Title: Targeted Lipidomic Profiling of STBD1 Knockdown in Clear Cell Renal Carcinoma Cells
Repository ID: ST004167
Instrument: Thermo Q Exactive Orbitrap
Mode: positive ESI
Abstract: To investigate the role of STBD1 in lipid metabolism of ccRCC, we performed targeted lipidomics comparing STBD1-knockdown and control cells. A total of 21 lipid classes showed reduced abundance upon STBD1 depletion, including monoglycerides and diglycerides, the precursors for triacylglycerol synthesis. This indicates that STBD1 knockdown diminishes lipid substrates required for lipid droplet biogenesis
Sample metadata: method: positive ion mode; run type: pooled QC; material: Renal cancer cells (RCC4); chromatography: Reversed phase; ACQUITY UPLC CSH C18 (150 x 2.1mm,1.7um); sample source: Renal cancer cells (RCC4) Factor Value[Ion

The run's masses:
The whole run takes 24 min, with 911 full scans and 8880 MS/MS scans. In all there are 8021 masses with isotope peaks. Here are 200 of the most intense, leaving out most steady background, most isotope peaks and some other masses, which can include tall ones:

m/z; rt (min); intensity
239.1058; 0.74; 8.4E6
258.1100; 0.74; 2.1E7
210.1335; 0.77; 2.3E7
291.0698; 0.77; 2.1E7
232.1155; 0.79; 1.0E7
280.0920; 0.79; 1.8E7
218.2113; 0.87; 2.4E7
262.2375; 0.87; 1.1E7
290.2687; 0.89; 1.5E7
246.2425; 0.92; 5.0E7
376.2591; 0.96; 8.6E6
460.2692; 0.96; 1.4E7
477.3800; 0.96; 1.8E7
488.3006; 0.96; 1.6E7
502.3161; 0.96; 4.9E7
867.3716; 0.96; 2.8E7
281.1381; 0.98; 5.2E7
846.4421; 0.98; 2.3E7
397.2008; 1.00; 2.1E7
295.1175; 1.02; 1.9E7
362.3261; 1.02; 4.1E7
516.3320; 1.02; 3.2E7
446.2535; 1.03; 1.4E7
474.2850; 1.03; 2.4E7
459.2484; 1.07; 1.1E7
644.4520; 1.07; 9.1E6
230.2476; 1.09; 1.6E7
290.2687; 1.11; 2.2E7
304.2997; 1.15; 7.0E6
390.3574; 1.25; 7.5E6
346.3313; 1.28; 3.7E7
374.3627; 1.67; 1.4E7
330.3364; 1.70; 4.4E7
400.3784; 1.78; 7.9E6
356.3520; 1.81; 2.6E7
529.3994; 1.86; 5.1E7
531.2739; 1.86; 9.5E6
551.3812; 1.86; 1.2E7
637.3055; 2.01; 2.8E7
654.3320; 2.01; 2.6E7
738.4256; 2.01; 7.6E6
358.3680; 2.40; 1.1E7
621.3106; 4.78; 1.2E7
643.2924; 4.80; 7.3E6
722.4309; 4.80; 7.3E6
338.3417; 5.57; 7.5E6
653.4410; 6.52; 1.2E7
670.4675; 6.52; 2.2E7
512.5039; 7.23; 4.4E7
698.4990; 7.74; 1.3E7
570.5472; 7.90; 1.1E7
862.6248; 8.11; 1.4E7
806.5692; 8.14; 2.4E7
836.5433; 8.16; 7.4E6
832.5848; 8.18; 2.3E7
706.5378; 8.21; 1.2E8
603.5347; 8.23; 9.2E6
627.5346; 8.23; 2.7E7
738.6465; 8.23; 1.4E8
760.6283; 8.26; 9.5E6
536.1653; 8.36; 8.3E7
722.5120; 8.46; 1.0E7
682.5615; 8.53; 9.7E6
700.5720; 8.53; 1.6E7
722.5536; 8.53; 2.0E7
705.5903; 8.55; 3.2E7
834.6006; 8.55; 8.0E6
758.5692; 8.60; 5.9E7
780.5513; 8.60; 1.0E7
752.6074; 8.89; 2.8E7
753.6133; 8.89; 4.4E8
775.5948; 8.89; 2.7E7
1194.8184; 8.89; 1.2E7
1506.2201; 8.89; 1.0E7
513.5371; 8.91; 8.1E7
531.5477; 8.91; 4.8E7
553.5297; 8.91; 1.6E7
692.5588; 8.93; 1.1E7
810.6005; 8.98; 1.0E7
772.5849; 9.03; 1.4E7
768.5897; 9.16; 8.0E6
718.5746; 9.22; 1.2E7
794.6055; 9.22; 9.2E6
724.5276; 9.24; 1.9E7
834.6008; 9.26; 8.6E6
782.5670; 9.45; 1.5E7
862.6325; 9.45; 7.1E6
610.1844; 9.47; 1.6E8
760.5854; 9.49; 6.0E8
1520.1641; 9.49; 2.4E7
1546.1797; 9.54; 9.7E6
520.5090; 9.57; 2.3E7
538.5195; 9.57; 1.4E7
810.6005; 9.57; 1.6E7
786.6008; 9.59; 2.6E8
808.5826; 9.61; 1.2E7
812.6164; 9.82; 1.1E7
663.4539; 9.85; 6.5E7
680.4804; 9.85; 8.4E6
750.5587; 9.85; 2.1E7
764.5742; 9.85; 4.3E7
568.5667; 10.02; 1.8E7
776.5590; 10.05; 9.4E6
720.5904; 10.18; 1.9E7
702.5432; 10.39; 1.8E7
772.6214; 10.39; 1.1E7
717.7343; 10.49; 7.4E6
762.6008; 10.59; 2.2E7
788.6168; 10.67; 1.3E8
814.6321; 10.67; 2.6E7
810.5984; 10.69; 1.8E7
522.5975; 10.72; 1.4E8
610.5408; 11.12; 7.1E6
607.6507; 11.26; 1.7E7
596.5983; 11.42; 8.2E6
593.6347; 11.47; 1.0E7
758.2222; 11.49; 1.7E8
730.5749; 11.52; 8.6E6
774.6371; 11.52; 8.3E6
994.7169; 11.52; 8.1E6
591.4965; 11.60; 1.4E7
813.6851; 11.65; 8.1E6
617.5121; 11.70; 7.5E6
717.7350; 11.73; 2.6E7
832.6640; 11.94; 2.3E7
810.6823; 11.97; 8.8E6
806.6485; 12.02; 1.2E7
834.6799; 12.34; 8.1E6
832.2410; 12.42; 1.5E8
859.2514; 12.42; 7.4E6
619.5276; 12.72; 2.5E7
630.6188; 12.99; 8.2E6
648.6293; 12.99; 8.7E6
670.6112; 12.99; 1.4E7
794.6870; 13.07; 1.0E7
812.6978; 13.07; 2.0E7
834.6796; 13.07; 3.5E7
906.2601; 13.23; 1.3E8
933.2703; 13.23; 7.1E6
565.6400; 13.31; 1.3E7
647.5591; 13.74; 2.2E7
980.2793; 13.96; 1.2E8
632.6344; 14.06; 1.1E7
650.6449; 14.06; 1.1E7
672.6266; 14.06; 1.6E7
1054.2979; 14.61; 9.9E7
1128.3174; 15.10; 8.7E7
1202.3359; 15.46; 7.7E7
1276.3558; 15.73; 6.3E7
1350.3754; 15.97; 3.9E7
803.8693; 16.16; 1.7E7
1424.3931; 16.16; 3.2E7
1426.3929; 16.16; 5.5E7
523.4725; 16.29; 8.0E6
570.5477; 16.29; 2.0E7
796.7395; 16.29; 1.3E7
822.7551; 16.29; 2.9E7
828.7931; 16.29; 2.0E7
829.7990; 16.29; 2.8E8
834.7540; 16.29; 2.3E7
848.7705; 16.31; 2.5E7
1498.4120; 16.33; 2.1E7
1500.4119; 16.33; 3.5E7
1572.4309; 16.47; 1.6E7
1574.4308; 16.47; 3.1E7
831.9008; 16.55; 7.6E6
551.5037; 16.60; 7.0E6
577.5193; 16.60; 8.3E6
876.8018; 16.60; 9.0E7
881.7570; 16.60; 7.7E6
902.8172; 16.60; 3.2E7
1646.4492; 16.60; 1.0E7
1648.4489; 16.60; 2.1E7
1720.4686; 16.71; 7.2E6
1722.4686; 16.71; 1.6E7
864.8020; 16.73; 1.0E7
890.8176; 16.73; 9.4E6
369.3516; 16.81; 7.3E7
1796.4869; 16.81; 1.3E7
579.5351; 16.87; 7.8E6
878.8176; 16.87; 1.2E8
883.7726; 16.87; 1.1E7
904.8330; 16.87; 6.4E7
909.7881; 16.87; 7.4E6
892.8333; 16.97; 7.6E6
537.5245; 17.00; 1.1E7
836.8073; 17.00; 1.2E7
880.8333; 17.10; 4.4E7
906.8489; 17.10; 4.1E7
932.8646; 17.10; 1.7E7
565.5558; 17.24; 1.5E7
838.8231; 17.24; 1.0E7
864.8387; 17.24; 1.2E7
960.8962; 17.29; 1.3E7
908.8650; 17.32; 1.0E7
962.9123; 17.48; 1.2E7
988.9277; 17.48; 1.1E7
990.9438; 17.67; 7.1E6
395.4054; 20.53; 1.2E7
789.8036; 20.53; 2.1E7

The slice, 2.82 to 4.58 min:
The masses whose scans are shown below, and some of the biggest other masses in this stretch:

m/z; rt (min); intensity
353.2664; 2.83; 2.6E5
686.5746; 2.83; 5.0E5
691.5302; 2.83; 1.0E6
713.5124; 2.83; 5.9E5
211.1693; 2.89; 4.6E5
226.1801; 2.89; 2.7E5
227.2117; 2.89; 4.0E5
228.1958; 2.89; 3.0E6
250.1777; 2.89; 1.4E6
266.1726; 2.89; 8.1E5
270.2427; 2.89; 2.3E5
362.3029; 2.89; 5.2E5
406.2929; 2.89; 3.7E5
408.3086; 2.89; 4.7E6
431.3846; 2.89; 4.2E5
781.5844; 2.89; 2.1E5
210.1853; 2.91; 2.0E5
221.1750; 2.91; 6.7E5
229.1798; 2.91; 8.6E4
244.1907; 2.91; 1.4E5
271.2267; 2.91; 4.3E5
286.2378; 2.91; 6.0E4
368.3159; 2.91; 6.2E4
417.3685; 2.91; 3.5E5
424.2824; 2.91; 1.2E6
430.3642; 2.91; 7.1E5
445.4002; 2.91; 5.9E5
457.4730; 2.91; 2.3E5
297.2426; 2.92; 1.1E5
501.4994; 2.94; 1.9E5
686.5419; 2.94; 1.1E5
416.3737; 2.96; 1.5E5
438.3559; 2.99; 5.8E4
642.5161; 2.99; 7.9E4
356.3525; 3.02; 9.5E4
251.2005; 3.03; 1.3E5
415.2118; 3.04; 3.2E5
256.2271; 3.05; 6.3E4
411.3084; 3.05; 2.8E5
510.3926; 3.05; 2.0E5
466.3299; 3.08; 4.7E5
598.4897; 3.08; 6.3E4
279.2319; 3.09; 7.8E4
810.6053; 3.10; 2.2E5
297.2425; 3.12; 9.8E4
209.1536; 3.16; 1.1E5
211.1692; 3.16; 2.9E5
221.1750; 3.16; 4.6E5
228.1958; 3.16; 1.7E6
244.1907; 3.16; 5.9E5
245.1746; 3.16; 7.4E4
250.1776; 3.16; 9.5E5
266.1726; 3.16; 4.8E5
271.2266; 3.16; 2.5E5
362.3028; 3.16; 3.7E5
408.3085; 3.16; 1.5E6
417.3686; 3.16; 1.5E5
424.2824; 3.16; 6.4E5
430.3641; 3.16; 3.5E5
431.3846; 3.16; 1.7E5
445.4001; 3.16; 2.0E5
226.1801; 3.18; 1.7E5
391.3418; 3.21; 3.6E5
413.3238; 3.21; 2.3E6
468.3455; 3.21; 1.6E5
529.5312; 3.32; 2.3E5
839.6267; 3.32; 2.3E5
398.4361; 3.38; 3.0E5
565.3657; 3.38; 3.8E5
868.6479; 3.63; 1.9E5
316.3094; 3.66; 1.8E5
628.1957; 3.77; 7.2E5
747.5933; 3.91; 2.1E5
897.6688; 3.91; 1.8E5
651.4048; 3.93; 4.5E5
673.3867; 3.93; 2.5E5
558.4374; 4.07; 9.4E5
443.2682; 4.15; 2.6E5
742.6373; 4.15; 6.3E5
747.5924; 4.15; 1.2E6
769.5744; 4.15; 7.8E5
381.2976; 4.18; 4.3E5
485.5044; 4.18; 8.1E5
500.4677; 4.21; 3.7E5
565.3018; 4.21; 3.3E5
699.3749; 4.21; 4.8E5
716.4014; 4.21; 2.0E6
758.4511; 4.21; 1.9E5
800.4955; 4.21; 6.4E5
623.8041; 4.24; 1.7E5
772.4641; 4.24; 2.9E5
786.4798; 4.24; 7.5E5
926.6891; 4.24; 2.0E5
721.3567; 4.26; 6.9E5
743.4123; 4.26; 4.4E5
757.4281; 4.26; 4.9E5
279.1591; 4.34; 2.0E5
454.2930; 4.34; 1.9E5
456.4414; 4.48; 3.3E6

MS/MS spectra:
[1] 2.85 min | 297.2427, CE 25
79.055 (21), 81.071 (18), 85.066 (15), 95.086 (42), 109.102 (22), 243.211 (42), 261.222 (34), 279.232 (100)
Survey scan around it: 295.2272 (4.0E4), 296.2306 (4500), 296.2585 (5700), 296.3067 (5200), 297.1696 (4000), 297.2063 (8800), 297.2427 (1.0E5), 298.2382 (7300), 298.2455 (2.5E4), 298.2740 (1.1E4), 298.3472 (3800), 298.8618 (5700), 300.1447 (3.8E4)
The ion is C18H33O3+.
Fragment ions: 279.232 = C18H31O2+; 261.222 = C18H29O+; 109.102 = C8H13+; 95.086 = C7H11+; 85.066 = C5H9O+; 81.071 = C6H9+; 79.055 = C6H7+

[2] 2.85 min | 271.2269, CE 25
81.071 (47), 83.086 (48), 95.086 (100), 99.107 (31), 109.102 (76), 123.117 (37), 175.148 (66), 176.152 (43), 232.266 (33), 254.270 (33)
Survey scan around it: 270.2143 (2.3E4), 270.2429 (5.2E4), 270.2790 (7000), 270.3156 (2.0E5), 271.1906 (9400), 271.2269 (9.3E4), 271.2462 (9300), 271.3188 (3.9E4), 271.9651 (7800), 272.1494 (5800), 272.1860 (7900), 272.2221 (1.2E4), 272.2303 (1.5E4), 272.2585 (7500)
Best ion formula, uncertain: C16H31O3+.
Fragment ions: 123.117 = C9H15+; 109.102 = C8H13+; 95.086 = C7H11+; 83.086 = C6H11+; 81.071 = C6H9+

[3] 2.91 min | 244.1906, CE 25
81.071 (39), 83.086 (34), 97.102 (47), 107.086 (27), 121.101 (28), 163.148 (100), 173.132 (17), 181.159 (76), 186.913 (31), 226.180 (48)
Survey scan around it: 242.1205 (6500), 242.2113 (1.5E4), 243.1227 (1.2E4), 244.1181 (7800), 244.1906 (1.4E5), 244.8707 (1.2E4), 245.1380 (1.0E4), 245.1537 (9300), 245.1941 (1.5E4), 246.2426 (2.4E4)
The ion is C13H26NO3+.
Fragment ions: 181.159 = C12H21O+; 163.148 = C12H19+; 121.101 = C9H13+; 107.086 = C8H11+; 97.102 = C7H13+; 83.086 = C6H11+; 81.071 = C6H9+

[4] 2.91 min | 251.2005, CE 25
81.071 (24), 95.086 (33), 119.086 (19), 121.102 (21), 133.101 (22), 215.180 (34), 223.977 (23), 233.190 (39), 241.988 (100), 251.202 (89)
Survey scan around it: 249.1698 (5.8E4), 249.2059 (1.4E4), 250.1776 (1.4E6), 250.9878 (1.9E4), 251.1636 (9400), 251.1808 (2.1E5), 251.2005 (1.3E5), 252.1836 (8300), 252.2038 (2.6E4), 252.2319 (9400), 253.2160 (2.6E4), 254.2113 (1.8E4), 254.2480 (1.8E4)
The ion is C16H27O2+. The spectrum may be mixed.
Fragment ions: 251.202 = C16H27O2+ (precursor); 233.190 = C16H25O+; 215.180 = C16H23+; 133.101 = C10H13+; 121.102 = C9H13+; 119.086 = C9H11+; 95.086 = C7H11+; 81.071 = C6H9+

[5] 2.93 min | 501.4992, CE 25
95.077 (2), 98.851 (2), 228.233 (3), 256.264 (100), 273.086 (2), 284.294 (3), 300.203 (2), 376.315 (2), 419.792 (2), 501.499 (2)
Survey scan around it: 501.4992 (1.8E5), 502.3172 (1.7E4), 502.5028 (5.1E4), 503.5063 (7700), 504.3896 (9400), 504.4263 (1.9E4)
Best ion formula, uncertain: C30H65N2O3+. This scan alone may not settle the call.

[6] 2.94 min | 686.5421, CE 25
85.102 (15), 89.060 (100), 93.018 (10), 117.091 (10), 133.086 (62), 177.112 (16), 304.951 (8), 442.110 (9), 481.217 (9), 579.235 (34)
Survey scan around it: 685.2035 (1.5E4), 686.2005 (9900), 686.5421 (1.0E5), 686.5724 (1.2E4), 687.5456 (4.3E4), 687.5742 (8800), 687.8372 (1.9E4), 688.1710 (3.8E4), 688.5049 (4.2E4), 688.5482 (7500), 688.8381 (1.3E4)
Best ion formula, uncertain: C35H76NO11+. This scan alone may not settle the call.
Fragment ions: 177.112 = C8H17O4+; 133.086 = C6H13O3+; 117.091 = C6H13O2+; 89.060 = C4H9O2+; 85.102 = C6H13+
Chance of each structure for C35H72O11 [M+NH4]+: CCCCCCCCCCCCCCCOCCOCCOCCOCCOCCOCCOCCOCCOCCOCCO 0.11; not listed 0.89

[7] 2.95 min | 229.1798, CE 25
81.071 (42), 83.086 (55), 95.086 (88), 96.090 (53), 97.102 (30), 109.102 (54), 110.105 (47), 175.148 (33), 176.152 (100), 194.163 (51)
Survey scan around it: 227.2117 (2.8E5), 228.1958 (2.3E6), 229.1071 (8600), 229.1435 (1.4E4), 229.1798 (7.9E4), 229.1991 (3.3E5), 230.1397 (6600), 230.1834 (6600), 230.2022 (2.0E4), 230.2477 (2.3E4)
Best ion formula, uncertain: C13H25O3+. Some main peaks are unassigned, so the spectrum may be mixed. The spectrum may be mixed.

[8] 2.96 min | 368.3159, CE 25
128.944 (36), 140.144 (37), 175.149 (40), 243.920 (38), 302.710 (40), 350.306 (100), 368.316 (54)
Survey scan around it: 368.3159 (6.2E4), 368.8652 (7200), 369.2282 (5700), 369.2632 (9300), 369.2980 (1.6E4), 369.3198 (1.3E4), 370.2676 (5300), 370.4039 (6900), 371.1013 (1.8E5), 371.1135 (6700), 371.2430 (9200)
Best ion formula, uncertain: C22H42NO3+.

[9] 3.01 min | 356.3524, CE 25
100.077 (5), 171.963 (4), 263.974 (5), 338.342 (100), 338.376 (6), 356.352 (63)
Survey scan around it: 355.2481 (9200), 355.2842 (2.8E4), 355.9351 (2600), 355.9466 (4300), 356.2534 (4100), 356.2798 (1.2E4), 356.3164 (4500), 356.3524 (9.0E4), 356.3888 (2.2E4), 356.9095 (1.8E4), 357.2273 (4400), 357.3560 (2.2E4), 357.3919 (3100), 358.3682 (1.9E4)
The ion is C22H46NO2+.

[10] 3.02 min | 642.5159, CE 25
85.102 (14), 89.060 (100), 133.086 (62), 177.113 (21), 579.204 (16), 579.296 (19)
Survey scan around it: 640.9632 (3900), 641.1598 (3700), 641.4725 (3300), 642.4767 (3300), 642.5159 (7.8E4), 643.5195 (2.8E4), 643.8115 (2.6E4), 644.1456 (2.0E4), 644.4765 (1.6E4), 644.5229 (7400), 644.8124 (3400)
C33H72NO10+; most likely C33H68O10 as [M+NH4]+. No structure assigned.
Fragment ions: 177.113 = C8H17O4+; 133.086 = C6H13O3+; 89.060 = C4H9O2+; 85.102 = C6H13+
Chance of each structure for C33H68O10 [M+NH4]+: CCCCCCCCCCCCCCCOCCOCCOCCOCCOCCOCCOCCOCCOCCO 0.46; CCCCCCCCCCCCCC(C)OCCOCCOCCOCCOCCOCCOCCOCCOCCO (in silico) 0.03; not listed 0.51

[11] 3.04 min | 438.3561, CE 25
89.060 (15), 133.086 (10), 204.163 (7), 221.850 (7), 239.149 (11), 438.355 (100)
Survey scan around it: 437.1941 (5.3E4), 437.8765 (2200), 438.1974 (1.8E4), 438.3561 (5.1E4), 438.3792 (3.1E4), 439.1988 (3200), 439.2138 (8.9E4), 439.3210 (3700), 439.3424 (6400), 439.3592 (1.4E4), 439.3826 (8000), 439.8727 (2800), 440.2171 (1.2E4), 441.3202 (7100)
Best ion formula, uncertain: C24H49NNaO4+. Another ion of the same compound would help confirm this. The spectrum may be mixed.

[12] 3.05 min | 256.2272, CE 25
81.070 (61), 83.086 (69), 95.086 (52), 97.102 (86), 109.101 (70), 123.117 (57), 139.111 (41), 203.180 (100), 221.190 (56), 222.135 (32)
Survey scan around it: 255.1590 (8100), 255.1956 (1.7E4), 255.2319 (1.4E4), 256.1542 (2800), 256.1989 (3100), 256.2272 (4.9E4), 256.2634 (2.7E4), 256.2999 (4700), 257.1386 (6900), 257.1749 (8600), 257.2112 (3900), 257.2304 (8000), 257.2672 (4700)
The ion is C15H30NO2+.
Fragment ions: 203.180 = C15H23+; 123.117 = C9H15+; 109.101 = C8H13+; 97.102 = C7H13+; 95.086 = C7H11+; 83.086 = C6H11+; 81.070 = C6H9+

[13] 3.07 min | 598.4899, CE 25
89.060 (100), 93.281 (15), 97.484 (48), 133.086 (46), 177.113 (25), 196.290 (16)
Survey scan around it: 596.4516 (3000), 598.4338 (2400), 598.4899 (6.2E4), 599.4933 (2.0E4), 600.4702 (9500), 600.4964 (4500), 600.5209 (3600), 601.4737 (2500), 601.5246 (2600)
C31H68NO9+; most likely C31H64O9 as [M+NH4]+. No structure assigned. Likely class: Organooxygen compounds.
Chance of each structure for C31H64O9 [M+NH4]+: CCCCCCCCCCCCCCCOCCOCCOCCOCCOCCOCCOCCOCCO 0.48; CC(C)CCCC(C)CCCC(C)CCOCCOCCOCCOCCOCCOCCOCCOCCO 0.05; CCCCCCCCCCCCCOCC(C)OCC(C)OCCOCCOCCOCCOCCOCCO 0.03; not listed 0.44

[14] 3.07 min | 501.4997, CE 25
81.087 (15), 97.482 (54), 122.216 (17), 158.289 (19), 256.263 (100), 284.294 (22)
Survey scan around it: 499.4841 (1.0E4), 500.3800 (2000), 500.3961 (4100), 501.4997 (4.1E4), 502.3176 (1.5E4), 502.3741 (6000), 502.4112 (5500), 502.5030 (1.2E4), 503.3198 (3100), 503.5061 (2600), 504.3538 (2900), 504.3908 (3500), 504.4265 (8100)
Best ion formula, uncertain: C30H65N2O3+. This scan alone may not settle the call.

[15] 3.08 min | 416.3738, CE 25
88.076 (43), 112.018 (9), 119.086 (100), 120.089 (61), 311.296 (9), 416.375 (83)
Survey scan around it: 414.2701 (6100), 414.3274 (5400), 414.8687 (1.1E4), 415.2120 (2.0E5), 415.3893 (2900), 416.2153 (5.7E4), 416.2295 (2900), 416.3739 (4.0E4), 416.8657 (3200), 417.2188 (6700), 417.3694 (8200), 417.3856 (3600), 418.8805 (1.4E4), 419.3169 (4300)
Best ion formula, uncertain: C24H50NO4+. The spectrum may be mixed.
Fragment ions: 416.375 = C24H50NO4+ (precursor); 311.296 = C20H39O2+; 119.086 = C9H11+; 88.076 = C4H10NO+
Chance of each structure for C24H46O4 [M+NH4]+: Dilauroyl peroxide, CCCCCCCCCCCC(=O)OOC(=O)CCCCCCCCCCC 0.26; not listed 0.74

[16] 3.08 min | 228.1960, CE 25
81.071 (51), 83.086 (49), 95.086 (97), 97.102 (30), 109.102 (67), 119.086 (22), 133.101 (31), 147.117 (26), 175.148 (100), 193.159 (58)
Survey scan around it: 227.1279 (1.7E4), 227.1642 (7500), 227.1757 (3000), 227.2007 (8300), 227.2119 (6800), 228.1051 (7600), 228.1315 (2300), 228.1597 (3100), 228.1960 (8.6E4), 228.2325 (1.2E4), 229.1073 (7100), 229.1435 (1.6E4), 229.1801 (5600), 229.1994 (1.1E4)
The ion is C13H26NO2+. Likely class: Fatty Acyls.
Fragment ions: 193.159 = C13H21O+; 175.148 = C13H19+; 147.117 = C11H15+; 133.101 = C10H13+; 119.086 = C9H11+; 109.102 = C8H13+; 97.102 = C7H13+; 95.086 = C7H11+; 83.086 = C6H11+; 81.071 = C6H9+

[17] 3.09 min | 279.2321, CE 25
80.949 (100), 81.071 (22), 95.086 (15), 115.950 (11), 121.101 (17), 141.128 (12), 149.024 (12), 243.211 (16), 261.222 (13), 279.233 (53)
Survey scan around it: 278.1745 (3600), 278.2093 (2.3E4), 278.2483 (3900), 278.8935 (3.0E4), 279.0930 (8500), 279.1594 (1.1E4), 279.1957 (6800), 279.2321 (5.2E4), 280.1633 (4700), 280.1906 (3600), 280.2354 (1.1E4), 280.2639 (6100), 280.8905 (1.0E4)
The ion is C18H31O2+. This scan alone may not settle the call. The spectrum may be mixed.

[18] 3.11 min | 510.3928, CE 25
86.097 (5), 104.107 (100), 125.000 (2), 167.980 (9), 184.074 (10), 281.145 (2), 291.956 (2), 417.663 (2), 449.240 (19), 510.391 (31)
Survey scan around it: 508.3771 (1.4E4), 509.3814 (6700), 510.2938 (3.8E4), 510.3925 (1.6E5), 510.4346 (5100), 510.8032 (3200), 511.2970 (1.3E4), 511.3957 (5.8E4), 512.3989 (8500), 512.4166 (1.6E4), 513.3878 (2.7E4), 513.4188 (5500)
Tentatively the lipid LPC O-18:0 (C26H56NO6P, [M+H]+).
Fragment ions: 510.391 = C26H57NO6P+ (precursor); 184.074 = C5H15NO4P+; 104.107 = C5H14NO+; 86.097 = C5H12N+

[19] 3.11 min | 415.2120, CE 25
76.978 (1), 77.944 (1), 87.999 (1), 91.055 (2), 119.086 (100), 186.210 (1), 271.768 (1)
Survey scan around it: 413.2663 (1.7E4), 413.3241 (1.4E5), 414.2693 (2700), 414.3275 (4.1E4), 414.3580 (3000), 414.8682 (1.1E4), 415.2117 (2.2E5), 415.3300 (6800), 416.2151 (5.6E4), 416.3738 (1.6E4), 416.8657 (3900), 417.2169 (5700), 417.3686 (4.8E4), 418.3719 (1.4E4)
Best ion formula, uncertain: C24H31O6+.
Fragment ions: 119.086 = C9H11+
Chance of each structure: Schizandrin, COc1cc2c(c(OC)c1OC)-c1c(cc(OC)c(OC)c1OC)CC(C)(O)C(C)C2 as [M+H-H2O]+ 0.30; CCc1ccc(C2OC3COC(c4ccc(CC)cc4)OC3C(C(O)CO)O2)cc1 as [M+H]+ 0.04; Dimethyldibenzylidene sorbitol, Cc1ccc(C2OC3COC(c4ccc(C)c(C)c4)OC3C(C(O)CO)O2)cc1C as [M+H]+ 0.03; not listed 0.63

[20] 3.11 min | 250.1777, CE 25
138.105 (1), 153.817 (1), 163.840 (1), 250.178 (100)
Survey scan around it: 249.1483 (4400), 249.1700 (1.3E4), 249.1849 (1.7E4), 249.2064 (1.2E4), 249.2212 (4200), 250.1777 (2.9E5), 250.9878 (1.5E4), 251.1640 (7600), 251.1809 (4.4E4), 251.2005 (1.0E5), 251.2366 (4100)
Elutes with scan 16, and together they fit one molecule, C13H25NO2, as [M+H]+ there and [M+Na]+ here. So this ion is probably C13H25NNaO2+.

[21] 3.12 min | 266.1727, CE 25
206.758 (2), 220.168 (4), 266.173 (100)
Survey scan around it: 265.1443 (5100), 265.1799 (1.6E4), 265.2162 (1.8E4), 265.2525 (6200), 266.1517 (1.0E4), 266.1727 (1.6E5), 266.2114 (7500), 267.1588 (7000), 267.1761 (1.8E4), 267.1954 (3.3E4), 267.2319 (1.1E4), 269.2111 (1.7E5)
The ion is C13H25NNaO3+. Another ion of the same compound would help confirm this.
Fragment ions: 266.173 = C13H25NNaO3+ (precursor); 220.168 = C12H23NNaO+

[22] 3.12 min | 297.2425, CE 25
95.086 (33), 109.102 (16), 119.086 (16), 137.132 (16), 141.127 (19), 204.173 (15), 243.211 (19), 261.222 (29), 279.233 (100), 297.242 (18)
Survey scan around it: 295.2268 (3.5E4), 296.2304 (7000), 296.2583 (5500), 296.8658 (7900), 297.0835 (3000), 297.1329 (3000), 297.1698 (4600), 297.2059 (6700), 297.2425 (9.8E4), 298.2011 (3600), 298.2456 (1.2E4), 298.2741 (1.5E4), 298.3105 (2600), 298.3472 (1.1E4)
The ion is C18H33O3+.
Fragment ions: 297.242 = C18H33O3+ (precursor); 279.233 = C18H31O2+; 261.222 = C18H29O+; 243.211 = C18H27+; 141.127 = C9H17O+; 119.086 = C9H11+; 109.102 = C8H13+; 95.086 = C7H11+

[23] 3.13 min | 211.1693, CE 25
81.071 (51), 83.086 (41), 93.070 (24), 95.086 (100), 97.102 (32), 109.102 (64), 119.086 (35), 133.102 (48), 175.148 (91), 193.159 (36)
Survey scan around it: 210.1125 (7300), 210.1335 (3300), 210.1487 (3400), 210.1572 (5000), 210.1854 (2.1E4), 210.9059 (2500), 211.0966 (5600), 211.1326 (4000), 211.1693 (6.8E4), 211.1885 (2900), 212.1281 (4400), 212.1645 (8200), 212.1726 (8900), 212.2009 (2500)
Appears at about the same time as scan 16, and the two masses fit one molecule, C13H25NO2, as [M+H]+ there and [M+H-NH3]+ here. So this ion is probably C13H23O2+.
Fragment ions: 193.159 = C13H21O+; 175.148 = C13H19+; 133.102 = C10H13+; 109.102 = C8H13+; 97.102 = C7H13+; 95.086 = C7H11+; 93.070 = C7H9+; 83.086 = C6H11+; 81.071 = C6H9+

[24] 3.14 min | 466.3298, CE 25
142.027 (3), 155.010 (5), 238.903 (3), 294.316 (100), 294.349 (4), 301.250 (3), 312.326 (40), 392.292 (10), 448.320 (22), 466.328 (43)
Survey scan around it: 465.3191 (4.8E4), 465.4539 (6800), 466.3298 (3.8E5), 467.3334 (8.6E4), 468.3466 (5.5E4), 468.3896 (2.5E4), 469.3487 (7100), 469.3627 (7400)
The ion is C23H49NO6P+.

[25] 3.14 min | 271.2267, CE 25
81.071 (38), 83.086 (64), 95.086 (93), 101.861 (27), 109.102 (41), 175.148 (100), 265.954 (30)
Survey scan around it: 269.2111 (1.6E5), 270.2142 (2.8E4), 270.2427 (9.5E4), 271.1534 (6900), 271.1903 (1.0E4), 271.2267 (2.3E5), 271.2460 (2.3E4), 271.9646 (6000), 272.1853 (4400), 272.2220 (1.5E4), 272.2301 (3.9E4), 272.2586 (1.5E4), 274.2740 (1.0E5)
The ion is C16H31O3+.
Fragment ions: 175.148 = C13H19+; 109.102 = C8H13+; 95.086 = C7H11+; 83.086 = C6H11+; 81.071 = C6H9+

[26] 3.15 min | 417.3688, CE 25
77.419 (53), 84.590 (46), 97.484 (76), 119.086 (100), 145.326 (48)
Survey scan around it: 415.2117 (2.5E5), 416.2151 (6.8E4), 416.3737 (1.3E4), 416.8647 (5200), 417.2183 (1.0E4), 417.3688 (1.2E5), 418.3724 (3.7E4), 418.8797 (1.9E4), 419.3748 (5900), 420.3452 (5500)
Best ion formula, uncertain: C26H50NaO2+. Another ion of the same compound would help confirm this. Some main peaks are unassigned, so the spectrum may be mixed.

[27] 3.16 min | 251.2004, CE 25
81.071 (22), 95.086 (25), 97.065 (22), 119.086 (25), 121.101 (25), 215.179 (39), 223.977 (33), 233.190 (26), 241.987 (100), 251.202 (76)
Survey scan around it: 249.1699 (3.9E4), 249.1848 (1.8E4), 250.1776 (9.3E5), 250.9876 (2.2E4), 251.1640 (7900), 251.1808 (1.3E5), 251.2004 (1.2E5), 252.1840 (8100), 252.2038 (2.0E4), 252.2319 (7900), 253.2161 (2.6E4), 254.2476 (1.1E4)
The ion is C16H27O2+. The spectrum may be mixed.
Fragment ions: 251.202 = C16H27O2+ (precursor); 121.101 = C9H13+; 119.086 = C9H11+; 97.065 = C6H9O+; 95.086 = C7H11+; 81.071 = C6H9+

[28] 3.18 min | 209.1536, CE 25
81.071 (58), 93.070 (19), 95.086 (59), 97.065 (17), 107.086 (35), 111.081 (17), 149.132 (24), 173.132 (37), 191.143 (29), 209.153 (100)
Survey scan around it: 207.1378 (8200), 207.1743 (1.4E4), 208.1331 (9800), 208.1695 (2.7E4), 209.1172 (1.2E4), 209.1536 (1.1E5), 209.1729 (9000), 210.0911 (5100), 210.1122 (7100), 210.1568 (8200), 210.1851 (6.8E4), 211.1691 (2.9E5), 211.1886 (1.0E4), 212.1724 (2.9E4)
The ion is C13H21O2+.
Fragment ions: 209.153 = C13H21O2+ (precursor); 149.132 = C11H17+; 111.081 = C7H11O+; 107.086 = C8H11+; 97.065 = C6H9O+; 95.086 = C7H11+; 93.070 = C7H9+; 81.071 = C6H9+

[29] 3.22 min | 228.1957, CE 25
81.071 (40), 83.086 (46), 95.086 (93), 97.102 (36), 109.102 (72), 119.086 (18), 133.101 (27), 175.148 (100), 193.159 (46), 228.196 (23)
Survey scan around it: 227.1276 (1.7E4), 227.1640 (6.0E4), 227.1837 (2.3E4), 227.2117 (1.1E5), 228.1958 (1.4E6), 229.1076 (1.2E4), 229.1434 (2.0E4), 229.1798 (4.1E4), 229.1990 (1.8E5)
The ion is C13H26NO2+. Likely class: Fatty Acyls.
Fragment ions: 228.196 = C13H26NO2+ (precursor); 193.159 = C13H21O+; 175.148 = C13H19+; 133.101 = C10H13+; 119.086 = C9H11+; 109.102 = C8H13+; 97.102 = C7H13+; 95.086 = C7H11+; 83.086 = C6H11+; 81.071 = C6H9+

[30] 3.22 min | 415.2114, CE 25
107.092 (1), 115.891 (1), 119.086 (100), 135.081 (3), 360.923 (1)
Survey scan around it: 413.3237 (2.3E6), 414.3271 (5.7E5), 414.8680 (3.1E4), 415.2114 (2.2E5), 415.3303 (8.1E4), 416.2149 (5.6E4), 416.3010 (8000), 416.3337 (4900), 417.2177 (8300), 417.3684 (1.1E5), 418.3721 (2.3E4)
Best ion formula, uncertain: C24H31O6+.
Fragment ions: 119.086 = C9H11+
Chance of each structure: Dimethyldibenzylidene sorbitol, Cc1ccc(C2OC3COC(c4ccc(C)c(C)c4)OC3C(C(O)CO)O2)cc1C as [M+H]+ 0.15; CCc1ccc(C2OC3COC(c4ccc(CC)cc4)OC3C(C(O)CO)O2)cc1 as [M+H]+ 0.05; Schizandrin, COc1cc2c(c(OC)c1OC)-c1c(cc(OC)c(OC)c1OC)CC(C)(O)C(C)C2 as [M+H-H2O]+ 0.04; not listed 0.76

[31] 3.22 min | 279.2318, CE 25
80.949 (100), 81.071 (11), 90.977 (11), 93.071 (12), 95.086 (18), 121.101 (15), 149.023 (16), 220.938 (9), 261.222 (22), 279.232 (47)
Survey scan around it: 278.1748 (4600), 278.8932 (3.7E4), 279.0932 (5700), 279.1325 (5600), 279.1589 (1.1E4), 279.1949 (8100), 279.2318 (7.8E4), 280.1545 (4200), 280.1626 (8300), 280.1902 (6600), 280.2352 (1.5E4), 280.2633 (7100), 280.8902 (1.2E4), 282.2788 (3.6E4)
The ion is C18H31O2+. This scan alone may not settle the call.

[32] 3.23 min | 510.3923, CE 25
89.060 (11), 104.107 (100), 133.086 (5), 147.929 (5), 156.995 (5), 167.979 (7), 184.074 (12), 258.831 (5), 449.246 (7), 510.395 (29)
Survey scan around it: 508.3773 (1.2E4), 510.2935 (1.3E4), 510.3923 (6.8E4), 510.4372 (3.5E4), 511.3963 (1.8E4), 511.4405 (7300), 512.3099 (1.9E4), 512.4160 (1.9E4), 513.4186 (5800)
C26H57NO6P+; most likely C26H56NO6P as [M+H]+. No structure assigned.
Fragment ions: 510.395 = C26H57NO6P+ (precursor); 184.074 = C5H15NO4P+; 104.107 = C5H14NO+

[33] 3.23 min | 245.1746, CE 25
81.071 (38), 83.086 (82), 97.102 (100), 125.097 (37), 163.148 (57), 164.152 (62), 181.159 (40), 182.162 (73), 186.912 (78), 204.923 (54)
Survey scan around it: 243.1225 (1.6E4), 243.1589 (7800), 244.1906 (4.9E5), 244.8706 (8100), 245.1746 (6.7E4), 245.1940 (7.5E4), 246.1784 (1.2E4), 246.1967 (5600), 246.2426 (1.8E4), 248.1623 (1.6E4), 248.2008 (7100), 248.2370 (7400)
C13H25O4+; most likely C13H24O4 as [M+H]+. No structure assigned. The spectrum may be mixed.

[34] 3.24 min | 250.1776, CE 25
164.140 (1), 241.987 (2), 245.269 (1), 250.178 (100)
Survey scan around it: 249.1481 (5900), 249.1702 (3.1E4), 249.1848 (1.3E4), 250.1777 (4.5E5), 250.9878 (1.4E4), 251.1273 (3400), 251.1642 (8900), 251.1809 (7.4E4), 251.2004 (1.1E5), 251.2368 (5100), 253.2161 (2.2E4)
Comes out with scan 16, and together they fit one molecule, C13H25NO2, as [M+H]+ there and [M+Na]+ here. That would make the ion C13H25NNaO2+.

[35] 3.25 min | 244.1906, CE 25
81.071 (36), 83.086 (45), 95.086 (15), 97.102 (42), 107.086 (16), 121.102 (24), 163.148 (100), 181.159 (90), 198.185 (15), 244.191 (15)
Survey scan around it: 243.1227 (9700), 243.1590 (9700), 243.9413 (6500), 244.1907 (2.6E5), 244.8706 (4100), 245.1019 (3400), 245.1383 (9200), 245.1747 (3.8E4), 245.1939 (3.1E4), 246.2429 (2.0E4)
The ion is C13H26NO3+.
Fragment ions: 244.191 = C13H26NO3+ (precursor); 181.159 = C12H21O+; 163.148 = C12H19+; 121.102 = C9H13+; 107.086 = C8H11+; 97.102 = C7H13+; 95.086 = C7H11+; 83.086 = C6H11+; 81.071 = C6H9+

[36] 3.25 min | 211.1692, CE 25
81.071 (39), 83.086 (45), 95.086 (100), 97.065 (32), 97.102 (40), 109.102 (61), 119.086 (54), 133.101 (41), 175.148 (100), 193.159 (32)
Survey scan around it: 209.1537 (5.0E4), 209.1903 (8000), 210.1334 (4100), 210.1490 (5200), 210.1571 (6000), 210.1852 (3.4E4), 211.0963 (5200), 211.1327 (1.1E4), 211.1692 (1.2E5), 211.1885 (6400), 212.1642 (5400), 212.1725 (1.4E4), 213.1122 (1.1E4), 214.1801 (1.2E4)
Comes out with scan 16, and together they fit one molecule, C13H25NO2, as [M+H]+ there and [M+H-NH3]+ here. The ion is then C13H23O2+.
Fragment ions: 193.159 = C13H21O+; 175.148 = C13H19+; 133.101 = C10H13+; 109.102 = C8H13+; 97.102 = C7H13+; 97.065 = C6H9O+; 95.086 = C7H11+; 83.086 = C6H11+; 81.071 = C6H9+

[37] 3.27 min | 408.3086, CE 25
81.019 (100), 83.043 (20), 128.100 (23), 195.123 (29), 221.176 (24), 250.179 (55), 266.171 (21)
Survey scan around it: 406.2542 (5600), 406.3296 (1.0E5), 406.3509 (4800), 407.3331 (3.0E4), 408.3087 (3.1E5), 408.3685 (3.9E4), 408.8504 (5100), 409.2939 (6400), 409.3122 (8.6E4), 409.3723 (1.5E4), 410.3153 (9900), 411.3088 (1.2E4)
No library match. Formula candidates: C22H43NNaO4+ 0.29.

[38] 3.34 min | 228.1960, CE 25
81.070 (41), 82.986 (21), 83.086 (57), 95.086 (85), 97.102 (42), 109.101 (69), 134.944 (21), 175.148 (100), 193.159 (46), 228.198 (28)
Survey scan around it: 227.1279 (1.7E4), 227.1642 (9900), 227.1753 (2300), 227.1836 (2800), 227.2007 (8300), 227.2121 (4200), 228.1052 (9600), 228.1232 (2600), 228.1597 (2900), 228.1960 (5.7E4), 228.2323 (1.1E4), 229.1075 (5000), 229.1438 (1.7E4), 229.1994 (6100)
The ion is C13H26NO2+.
Fragment ions: 228.198 = C13H26NO2+ (precursor); 193.159 = C13H21O+; 175.148 = C13H19+; 109.101 = C8H13+; 97.102 = C7H13+; 95.086 = C7H11+; 83.086 = C6H11+; 81.070 = C6H9+

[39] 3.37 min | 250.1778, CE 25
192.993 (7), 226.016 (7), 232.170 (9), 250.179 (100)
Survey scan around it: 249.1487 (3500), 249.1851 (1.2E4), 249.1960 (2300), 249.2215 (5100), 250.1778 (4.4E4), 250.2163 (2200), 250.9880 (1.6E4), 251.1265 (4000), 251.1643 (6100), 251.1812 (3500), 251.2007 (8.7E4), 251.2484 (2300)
This mass peaks at the same time as that of scan 16, and the two masses fit one molecule, C13H25NO2, as [M+H]+ there and [M+Na]+ here. That would make the ion C13H25NNaO2+.

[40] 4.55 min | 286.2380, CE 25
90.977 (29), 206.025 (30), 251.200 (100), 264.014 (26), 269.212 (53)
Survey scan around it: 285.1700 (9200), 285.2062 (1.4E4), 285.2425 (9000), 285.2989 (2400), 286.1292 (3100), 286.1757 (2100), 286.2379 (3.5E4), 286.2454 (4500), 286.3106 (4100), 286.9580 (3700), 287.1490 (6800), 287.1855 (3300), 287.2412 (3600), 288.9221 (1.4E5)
Best ion formula, uncertain: C16H32NO3+.

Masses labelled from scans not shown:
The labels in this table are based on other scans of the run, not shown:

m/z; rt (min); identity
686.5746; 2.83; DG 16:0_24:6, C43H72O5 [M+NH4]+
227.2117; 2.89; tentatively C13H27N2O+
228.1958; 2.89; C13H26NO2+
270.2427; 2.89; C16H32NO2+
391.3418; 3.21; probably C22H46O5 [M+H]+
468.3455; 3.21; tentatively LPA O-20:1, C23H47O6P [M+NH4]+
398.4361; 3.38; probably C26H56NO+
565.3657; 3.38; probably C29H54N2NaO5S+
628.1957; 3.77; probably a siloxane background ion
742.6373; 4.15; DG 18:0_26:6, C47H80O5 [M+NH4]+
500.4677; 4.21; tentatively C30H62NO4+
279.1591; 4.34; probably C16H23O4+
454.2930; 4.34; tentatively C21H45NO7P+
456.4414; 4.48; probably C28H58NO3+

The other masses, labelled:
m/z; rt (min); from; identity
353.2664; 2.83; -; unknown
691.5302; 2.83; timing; probably [M+Na]+ of the molecule that gives 686.5746 (DG 16:0_24:6)
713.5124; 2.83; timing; probably [M+2Na-H]+ of the molecule that gives 686.5746 (DG 16:0_24:6)
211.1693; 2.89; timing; probably [M+H-NH3]+ of the molecule that gives 228.1958 (C13H25NO2)
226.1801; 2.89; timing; probably [M+H-H2O]+ of the molecule that gives 244.1907 (C13H25NO3)
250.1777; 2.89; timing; probably [M+Na]+ of the molecule that gives 228.1958 (C13H25NO2)
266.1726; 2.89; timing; probably [M+Na]+ of the molecule that gives 244.1907 (C13H25NO3)
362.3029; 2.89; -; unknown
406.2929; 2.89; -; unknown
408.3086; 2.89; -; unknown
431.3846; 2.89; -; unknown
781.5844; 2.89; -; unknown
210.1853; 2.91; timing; probably [M+H-H2O]+ of the molecule that gives 228.1958 (C13H25NO2)
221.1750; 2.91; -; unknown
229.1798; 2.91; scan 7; tentatively C13H25O3+ (the spectrum may be mixed)
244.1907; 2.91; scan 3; C13H26NO3+, which with 266.1726 and 226.1801 fits [M+H]+ of C13H25NO3
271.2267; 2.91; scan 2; tentatively C16H31O3+
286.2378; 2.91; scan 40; tentatively C16H32NO3+
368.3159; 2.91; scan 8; tentatively C22H42NO3+
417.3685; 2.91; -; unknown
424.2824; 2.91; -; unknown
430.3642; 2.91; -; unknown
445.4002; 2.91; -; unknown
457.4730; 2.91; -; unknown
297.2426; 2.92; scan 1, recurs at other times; C18H33O3+ (perhaps background, or a peak's tail)
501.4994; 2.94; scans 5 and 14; tentatively C30H65N2O3+
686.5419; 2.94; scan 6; tentatively C35H76NO11+
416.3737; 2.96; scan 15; tentatively C24H50NO4+ (the spectrum may be mixed)
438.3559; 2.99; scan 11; tentatively C24H49NNaO4+ (the spectrum may be mixed)
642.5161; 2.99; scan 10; probably C33H68O10 [M+NH4]+
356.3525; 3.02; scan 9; probably C22H46NO2+
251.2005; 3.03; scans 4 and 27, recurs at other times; C16H27O2+ (the spectrum may be mixed) (perhaps background, or a peak's tail)
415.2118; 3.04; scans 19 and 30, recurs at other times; tentatively C24H31O6+ (perhaps background, or a peak's tail)
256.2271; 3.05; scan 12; C15H30NO2+
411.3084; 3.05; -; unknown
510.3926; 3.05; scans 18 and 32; tentatively LPC O-18:0, C26H56NO6P [M+H]+
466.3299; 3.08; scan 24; probably C23H49NO6P+
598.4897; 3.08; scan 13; probably C31H64O9 [M+NH4]+
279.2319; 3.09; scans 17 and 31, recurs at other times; probably C18H31O2+ (the spectrum may be mixed) (perhaps background, or a peak's tail)
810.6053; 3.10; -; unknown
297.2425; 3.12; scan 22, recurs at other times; C18H33O3+ (perhaps background, or a peak's tail)
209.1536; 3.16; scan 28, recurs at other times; C13H21O2+ (perhaps background, or a peak's tail)
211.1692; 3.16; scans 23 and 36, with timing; probably [M+H-NH3]+ of the molecule that gives 228.1958 (C13H25NO2)
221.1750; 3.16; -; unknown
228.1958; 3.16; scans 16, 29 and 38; C13H26NO2+, which with 250.1776 and 211.1692 fits [M+H]+ of C13H25NO2
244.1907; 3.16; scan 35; C13H26NO3+, which with 266.1726 and 226.1801 fits [M+H]+ of C13H25NO3
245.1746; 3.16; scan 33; probably C13H24O4 [M+H]+ (the spectrum may be mixed)
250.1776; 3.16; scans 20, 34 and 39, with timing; probably [M+Na]+ of the molecule that gives 228.1958 (C13H25NO2)
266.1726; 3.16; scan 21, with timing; probably [M+Na]+ of the molecule that gives 244.1907 (C13H25NO3)
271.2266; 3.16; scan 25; C16H31O3+
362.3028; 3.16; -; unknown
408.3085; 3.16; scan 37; unknown
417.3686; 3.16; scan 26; tentatively C26H50NaO2+ (the spectrum may be mixed)
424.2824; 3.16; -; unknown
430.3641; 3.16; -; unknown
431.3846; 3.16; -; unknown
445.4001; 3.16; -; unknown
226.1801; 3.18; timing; probably [M+H-H2O]+ of the molecule that gives 244.1907 (C13H25NO3)
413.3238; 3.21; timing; probably [M+Na]+ of the molecule that gives 391.3418 (C22H46O5)
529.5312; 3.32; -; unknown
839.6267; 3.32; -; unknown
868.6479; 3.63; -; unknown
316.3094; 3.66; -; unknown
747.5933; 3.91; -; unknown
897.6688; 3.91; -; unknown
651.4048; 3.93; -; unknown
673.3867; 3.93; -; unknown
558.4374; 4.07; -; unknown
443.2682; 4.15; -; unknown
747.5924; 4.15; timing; probably [M+Na]+ of the molecule that gives 742.6373 (DG 18:0_26:6)
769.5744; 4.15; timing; probably [M+2Na-H]+ of the molecule that gives 742.6373 (DG 18:0_26:6)
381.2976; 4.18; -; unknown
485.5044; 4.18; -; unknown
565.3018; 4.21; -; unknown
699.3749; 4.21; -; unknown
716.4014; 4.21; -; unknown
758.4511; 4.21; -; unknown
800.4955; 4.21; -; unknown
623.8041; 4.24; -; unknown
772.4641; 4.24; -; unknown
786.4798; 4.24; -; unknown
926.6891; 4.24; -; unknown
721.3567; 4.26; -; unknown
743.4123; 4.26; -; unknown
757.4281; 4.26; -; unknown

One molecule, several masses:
- At 2.83 min, 3 masses probably come from one molecule, DG 16:0_24:6 (C43H72O5): 686.5746 [M+NH4]+, 691.5302 [M+Na]+ and 713.5124 [M+2Na-H]+.
- At 2.89 min, 4 masses probably come from one molecule, C13H25NO2: 228.1958 [M+H]+, 250.1777 [M+Na]+, 210.1853 [M+H-H2O]+ and 211.1693 [M+H-NH3]+.
- At 2.91 min, 3 masses probably come from one molecule, C13H25NO3: 244.1907 [M+H]+, 266.1726 [M+Na]+ and 226.1801 [M+H-H2O]+.
- At 3.16 min, 3 masses probably come from one molecule, C13H25NO2: 228.1958 [M+H]+, 250.1776 [M+Na]+ and 211.1692 [M+H-NH3]+.
- At 3.16 min, 3 masses probably come from one molecule, C13H25NO3: 244.1907 [M+H]+, 266.1726 [M+Na]+ and 226.1801 [M+H-H2O]+.
- At 3.21 min, 2 masses probably come from one molecule, C22H46O5: 391.3418 [M+H]+ and 413.3238 [M+Na]+.
- At 4.15 min, 3 masses probably come from one molecule, DG 18:0_26:6 (C47H80O5): 742.6373 [M+NH4]+, 747.5924 [M+Na]+ and 769.5744 [M+2Na-H]+.